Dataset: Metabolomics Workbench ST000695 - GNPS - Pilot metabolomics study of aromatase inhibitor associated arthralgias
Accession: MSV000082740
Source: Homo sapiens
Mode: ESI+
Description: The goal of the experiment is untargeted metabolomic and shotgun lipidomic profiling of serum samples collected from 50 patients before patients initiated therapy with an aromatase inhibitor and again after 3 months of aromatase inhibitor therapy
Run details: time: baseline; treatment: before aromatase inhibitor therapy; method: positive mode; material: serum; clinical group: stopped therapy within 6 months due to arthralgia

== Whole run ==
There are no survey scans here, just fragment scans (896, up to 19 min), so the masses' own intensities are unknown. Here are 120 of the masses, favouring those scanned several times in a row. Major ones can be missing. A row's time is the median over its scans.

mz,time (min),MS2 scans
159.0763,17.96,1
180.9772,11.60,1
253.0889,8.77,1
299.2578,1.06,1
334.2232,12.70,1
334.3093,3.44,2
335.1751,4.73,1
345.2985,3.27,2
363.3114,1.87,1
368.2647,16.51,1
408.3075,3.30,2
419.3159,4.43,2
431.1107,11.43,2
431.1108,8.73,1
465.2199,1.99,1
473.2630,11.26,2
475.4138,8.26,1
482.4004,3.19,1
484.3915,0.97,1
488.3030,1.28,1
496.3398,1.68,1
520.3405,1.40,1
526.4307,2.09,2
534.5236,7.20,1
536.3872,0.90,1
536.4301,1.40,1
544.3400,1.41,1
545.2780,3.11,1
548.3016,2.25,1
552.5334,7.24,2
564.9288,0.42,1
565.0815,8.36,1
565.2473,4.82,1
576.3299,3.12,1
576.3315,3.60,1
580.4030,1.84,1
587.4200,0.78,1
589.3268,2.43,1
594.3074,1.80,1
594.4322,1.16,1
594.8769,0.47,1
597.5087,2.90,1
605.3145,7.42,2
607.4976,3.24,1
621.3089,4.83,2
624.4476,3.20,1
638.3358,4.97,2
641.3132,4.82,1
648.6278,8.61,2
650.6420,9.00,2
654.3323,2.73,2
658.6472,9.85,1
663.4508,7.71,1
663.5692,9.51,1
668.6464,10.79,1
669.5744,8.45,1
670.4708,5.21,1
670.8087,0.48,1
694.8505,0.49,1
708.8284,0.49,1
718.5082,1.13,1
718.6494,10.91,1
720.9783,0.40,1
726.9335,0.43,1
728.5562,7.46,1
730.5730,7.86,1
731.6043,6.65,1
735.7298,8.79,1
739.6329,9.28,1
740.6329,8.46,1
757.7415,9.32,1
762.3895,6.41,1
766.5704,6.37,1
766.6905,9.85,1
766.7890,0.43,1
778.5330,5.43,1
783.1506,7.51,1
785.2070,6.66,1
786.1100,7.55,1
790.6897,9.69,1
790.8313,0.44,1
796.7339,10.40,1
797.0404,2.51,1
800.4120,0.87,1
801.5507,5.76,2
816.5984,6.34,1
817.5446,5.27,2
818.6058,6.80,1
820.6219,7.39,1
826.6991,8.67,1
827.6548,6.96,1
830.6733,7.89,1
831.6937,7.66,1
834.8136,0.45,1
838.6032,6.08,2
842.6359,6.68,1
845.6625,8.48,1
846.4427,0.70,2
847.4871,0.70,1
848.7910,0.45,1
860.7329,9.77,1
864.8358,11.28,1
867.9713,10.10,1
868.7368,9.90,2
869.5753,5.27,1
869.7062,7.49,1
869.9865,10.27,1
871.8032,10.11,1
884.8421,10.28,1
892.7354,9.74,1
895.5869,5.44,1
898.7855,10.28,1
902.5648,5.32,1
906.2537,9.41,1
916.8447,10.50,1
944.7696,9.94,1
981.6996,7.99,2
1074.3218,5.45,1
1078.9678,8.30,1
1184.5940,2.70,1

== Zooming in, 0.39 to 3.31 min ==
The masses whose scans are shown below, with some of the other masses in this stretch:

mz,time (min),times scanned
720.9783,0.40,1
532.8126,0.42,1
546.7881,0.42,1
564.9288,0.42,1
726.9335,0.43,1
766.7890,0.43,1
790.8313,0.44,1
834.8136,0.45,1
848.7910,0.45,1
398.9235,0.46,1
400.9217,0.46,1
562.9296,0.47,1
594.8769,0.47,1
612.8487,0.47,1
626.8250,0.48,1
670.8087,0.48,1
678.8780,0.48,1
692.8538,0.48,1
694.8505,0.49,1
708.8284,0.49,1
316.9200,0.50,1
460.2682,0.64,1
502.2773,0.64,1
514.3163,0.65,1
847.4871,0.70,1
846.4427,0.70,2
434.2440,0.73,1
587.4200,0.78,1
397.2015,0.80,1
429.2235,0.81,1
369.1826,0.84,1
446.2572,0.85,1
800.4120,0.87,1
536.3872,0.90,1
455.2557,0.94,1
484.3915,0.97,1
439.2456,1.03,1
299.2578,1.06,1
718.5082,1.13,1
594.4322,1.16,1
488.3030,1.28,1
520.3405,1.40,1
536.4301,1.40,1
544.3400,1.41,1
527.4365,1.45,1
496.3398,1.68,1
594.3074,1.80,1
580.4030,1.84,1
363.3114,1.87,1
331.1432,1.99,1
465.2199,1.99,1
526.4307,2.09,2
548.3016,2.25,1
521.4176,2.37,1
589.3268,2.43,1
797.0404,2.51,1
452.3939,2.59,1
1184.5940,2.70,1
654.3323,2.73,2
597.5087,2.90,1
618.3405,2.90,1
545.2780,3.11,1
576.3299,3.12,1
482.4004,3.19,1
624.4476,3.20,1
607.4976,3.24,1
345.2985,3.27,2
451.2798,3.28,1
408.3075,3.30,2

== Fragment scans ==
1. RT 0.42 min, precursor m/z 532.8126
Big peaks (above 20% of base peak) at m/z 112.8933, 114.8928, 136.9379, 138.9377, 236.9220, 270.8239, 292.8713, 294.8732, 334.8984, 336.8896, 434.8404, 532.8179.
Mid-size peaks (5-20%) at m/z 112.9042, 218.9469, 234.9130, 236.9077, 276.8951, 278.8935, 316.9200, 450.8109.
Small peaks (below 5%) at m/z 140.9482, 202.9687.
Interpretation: Likely inorganic or metal-containing ion. (p = 0.80)

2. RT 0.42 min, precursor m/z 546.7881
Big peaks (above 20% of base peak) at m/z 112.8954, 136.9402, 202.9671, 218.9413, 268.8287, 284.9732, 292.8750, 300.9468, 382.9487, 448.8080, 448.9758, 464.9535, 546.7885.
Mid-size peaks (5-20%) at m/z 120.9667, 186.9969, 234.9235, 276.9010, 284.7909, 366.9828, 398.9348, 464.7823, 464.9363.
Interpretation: Likely inorganic or metal-containing ion. (p = 0.80)

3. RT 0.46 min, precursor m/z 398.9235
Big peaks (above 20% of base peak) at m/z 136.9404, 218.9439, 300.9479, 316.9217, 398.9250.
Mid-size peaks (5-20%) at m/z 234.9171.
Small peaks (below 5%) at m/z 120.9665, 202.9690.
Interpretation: Likely inorganic or metal-containing ion. (p = 0.80)

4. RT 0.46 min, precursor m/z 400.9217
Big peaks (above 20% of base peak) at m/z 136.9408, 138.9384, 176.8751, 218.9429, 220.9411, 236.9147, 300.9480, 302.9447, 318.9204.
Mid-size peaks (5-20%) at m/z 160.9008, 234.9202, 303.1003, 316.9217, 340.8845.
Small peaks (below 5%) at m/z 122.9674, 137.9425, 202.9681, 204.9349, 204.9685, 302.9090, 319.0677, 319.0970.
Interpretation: Likely inorganic or metal-containing ion. (p = 0.80)

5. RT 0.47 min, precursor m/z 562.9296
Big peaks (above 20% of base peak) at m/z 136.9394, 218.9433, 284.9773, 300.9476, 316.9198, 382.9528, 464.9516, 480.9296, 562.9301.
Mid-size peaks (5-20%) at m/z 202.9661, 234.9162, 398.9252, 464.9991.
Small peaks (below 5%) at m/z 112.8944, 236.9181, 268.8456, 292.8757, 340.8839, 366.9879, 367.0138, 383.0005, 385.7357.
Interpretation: Likely inorganic or metal-containing ion. (p = 0.80)

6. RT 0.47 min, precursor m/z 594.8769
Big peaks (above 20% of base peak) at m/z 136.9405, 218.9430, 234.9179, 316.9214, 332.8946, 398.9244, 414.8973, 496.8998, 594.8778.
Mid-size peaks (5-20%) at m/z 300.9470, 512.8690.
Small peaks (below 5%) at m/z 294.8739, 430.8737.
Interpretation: Likely inorganic or metal-containing ion. (p = 0.80)

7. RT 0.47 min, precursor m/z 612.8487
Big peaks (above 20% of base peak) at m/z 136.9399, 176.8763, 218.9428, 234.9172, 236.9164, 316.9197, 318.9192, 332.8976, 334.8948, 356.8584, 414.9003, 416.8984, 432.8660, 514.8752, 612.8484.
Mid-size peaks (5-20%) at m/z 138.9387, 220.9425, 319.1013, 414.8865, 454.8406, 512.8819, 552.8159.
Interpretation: Likely inorganic or metal-containing ion. (p = 0.80)

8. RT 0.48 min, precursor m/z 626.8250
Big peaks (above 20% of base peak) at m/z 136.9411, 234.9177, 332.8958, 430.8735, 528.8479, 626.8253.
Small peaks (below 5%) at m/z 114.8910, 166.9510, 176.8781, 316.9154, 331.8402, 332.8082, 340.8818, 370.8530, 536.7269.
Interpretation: Likely inorganic or metal-containing ion. (p = 0.80)

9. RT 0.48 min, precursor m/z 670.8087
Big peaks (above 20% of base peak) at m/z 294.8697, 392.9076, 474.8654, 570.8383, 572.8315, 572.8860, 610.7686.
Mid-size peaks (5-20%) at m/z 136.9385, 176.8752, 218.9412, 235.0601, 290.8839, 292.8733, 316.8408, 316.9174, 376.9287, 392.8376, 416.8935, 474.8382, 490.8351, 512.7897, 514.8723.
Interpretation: Likely inorganic or metal-containing ion. This scan alone may not settle the call. (p = 0.53)

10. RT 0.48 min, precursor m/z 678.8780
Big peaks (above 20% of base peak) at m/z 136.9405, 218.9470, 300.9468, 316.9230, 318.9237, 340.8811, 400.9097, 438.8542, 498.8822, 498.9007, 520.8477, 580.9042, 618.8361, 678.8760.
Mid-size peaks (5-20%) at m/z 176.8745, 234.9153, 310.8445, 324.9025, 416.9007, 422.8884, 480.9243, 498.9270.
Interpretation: Likely inorganic or metal-containing ion. This scan alone may not settle the call. (p = 0.72)

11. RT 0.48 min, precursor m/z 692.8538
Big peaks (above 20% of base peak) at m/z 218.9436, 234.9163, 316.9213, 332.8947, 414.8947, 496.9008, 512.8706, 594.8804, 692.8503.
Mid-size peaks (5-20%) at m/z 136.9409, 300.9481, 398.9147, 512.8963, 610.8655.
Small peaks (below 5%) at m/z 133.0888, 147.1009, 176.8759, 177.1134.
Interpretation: Likely inorganic or metal-containing ion. (p = 0.80)

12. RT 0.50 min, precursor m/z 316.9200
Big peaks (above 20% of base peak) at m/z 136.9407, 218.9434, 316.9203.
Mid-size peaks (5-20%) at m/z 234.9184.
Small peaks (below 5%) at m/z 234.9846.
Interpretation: Reads as salt cluster ion (C4H9O8PNaK2+). (p = 0.97)

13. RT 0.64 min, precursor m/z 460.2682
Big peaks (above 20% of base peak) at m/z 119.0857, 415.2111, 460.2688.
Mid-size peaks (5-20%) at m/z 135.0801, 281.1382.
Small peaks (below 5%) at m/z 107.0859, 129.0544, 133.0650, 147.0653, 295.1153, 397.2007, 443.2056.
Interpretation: Ion formula probably C26H38NO6+. (p = 0.59).
Peaks:
119.0857 = C9H11+
135.0801 = C9H11O+
281.1382 = C15H21O5+ (loss of C11H17NO)
415.2111 = C24H31O6+ (loss of C2H7N)
460.2688 = C26H38NO6+ precursor

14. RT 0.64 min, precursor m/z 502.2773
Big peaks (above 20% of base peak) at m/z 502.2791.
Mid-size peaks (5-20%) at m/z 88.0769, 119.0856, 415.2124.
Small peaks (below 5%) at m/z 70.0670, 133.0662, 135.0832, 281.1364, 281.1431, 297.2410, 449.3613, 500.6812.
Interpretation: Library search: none. No confident formula. Low-mass fragments fit 119.0856 C9H11+, 88.0769 C4H10NO+.

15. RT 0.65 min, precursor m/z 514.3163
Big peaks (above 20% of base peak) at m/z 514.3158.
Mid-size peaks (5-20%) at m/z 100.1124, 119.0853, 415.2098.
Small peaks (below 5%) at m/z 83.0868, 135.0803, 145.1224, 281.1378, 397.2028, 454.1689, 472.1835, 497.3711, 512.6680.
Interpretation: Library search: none. Tentative formulas, best first: C30H44NO6+ 0.33. Low-mass fragments fit 119.0853 C9H11+, 100.1124 C6H14N+, 83.0868 C6H11+.

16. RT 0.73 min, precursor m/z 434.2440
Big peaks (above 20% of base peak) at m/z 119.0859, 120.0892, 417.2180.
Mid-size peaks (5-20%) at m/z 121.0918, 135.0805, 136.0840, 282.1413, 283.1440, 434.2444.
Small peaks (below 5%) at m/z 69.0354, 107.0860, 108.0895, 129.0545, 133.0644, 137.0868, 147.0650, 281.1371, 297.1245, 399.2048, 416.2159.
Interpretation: Ion formula probably C26H32N3O3+. This scan alone may not settle the call. (p = 0.70).
Peaks:
119.0859 = C9H11+
135.0805 = C9H11O+
283.1440 = C17H19N2O2+ (loss of C9H13NO)
417.2180 = C26H29N2O3+ (loss of NH3)
434.2444 = C26H32N3O3+ precursor

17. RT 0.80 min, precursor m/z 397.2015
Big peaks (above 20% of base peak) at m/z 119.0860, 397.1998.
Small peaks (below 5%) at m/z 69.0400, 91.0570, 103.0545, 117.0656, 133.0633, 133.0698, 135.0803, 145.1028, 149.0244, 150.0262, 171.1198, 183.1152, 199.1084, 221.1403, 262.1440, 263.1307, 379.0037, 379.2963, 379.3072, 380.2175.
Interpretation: Composition C24H29O5+; not identified further. This scan alone may not settle the call. (p = 0.92).
Peaks:
119.0860 = C9H11+
135.0803 = C9H11O+
149.0244 = C8H5O3+
397.1998 = C24H29O5+ precursor
Possible structures for C24H30O6 [M+H-H2O]+ (probability):
Dimethyldibenzylidene sorbitol, Cc1ccc(C2OC3COC(c4ccc(C)c(C)c4)OC3C(C(O)CO)O2)cc1C (0.17)
Cc1ccc(C)c(C2OC3COC(c4cc(C)ccc4C)OC3C(C(O)CO)O2)c1 (0.06)
none of these (0.77)

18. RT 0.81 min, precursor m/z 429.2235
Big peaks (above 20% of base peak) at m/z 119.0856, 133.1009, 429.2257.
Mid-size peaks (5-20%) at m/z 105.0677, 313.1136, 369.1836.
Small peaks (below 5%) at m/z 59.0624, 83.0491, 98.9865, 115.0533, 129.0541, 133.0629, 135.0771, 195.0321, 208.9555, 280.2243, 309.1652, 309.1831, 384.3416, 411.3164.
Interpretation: Ion formula probably C25H33O6+. This scan alone may not settle the call. (p = 0.60).
Peaks:
83.0491 = C5H7O+
115.0533 = C9H7+
119.0856 = C9H11+
133.1009 = C10H13+
309.1652 = C24H21+
429.2257 = C25H33O6+ precursor

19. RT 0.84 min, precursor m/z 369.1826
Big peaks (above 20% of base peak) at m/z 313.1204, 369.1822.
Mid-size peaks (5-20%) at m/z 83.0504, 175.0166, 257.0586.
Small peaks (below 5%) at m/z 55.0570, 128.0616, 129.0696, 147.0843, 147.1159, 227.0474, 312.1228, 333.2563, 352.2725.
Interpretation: Ion formula probably C21H25N2O4+. This scan alone may not settle the call. (p = 0.65).
Peaks:
313.1204 = C17H17N2O4+ (loss of C4H8)
369.1822 = C21H25N2O4+ precursor

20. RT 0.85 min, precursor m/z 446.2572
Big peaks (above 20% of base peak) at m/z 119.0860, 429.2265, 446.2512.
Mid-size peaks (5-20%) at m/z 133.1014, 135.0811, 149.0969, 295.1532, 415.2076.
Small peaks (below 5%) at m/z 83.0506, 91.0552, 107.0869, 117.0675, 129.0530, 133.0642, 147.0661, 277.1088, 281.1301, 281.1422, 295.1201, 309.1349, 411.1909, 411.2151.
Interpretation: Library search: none. No confident formula. Low-mass fragments fit 149.0969 C10H13O+, 135.0811 C9H11O+, 133.1014 C10H13+, 119.0860 C9H11+.

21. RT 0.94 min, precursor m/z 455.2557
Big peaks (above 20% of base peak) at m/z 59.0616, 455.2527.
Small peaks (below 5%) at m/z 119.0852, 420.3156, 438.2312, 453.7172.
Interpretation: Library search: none. Tentative formulas, best first: C23H39N2O5S+ 0.35; C26H36ClN4O+ 0.11. Low-mass fragments fit 59.0616 C2H7N2+.

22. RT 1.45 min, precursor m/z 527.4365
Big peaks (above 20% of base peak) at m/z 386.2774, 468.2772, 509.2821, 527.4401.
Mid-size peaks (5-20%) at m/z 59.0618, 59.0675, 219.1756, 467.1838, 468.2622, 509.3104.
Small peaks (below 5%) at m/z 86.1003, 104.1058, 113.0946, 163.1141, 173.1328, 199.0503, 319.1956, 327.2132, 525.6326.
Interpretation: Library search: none. No confident formula. Low-mass fragments fit 173.1328 C13H17+, 104.1058 C5H14NO+.

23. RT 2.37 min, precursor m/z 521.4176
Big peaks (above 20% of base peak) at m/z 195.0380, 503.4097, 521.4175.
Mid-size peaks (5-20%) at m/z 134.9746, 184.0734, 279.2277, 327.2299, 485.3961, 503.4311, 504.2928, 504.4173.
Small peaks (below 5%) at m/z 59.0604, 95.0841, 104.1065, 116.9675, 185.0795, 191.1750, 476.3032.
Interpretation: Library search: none. No confident formula. Precursor loses H2O to 503.4097, 2 H2O to 485.3961. Low-mass fragments fit 104.1065 C5H14NO+.

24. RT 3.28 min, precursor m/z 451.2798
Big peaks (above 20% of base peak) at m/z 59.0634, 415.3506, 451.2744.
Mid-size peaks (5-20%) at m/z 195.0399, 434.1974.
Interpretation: Ion formula probably C24H39N2O6+.

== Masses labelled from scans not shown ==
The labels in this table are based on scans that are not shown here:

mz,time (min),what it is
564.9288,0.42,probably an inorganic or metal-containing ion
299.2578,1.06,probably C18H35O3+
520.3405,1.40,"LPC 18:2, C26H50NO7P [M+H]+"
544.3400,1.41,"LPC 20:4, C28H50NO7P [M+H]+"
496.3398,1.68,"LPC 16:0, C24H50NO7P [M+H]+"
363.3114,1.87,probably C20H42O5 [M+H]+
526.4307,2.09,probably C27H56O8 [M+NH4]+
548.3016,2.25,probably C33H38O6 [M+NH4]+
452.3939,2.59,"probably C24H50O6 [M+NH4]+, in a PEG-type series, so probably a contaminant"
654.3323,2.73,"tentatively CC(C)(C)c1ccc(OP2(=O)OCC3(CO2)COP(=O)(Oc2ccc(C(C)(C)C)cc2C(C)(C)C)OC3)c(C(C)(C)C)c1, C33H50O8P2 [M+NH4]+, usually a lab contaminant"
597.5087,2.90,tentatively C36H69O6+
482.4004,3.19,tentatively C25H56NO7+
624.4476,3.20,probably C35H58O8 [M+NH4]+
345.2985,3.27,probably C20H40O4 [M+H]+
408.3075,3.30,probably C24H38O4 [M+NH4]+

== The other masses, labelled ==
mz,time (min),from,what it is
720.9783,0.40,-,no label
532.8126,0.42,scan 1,probably an inorganic or metal-containing ion
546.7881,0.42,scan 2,probably an inorganic or metal-containing ion
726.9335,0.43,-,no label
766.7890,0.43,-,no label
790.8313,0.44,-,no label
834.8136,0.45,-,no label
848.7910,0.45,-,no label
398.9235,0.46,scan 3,probably an inorganic or metal-containing ion
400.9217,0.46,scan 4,probably an inorganic or metal-containing ion
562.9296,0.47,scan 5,probably an inorganic or metal-containing ion
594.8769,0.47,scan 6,probably an inorganic or metal-containing ion
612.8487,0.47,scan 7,probably an inorganic or metal-containing ion
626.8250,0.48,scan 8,probably an inorganic or metal-containing ion
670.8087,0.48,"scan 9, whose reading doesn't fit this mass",no label
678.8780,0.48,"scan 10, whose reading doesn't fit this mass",no label
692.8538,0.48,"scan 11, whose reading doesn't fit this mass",no label
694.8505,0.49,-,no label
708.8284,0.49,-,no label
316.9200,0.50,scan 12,probably a salt cluster ion
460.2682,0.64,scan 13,tentatively C26H38NO6+
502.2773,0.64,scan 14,no label
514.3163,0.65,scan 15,no label
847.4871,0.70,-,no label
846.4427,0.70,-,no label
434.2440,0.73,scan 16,tentatively C26H32N3O3+
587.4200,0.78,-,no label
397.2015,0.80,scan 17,probably C24H29O5+
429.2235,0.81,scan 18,tentatively C25H33O6+
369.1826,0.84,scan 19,tentatively C21H25N2O4+
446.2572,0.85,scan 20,no label
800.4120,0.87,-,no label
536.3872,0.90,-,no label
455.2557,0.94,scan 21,no label
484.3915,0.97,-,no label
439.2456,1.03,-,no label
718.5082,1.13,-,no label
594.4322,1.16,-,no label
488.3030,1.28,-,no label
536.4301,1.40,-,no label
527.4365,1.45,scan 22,no label
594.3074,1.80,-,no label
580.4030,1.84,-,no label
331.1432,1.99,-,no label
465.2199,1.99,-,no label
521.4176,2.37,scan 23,no label
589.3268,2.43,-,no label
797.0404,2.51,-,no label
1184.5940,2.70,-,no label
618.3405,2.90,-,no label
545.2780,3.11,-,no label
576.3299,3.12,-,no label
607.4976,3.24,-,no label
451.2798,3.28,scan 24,tentatively C24H39N2O6+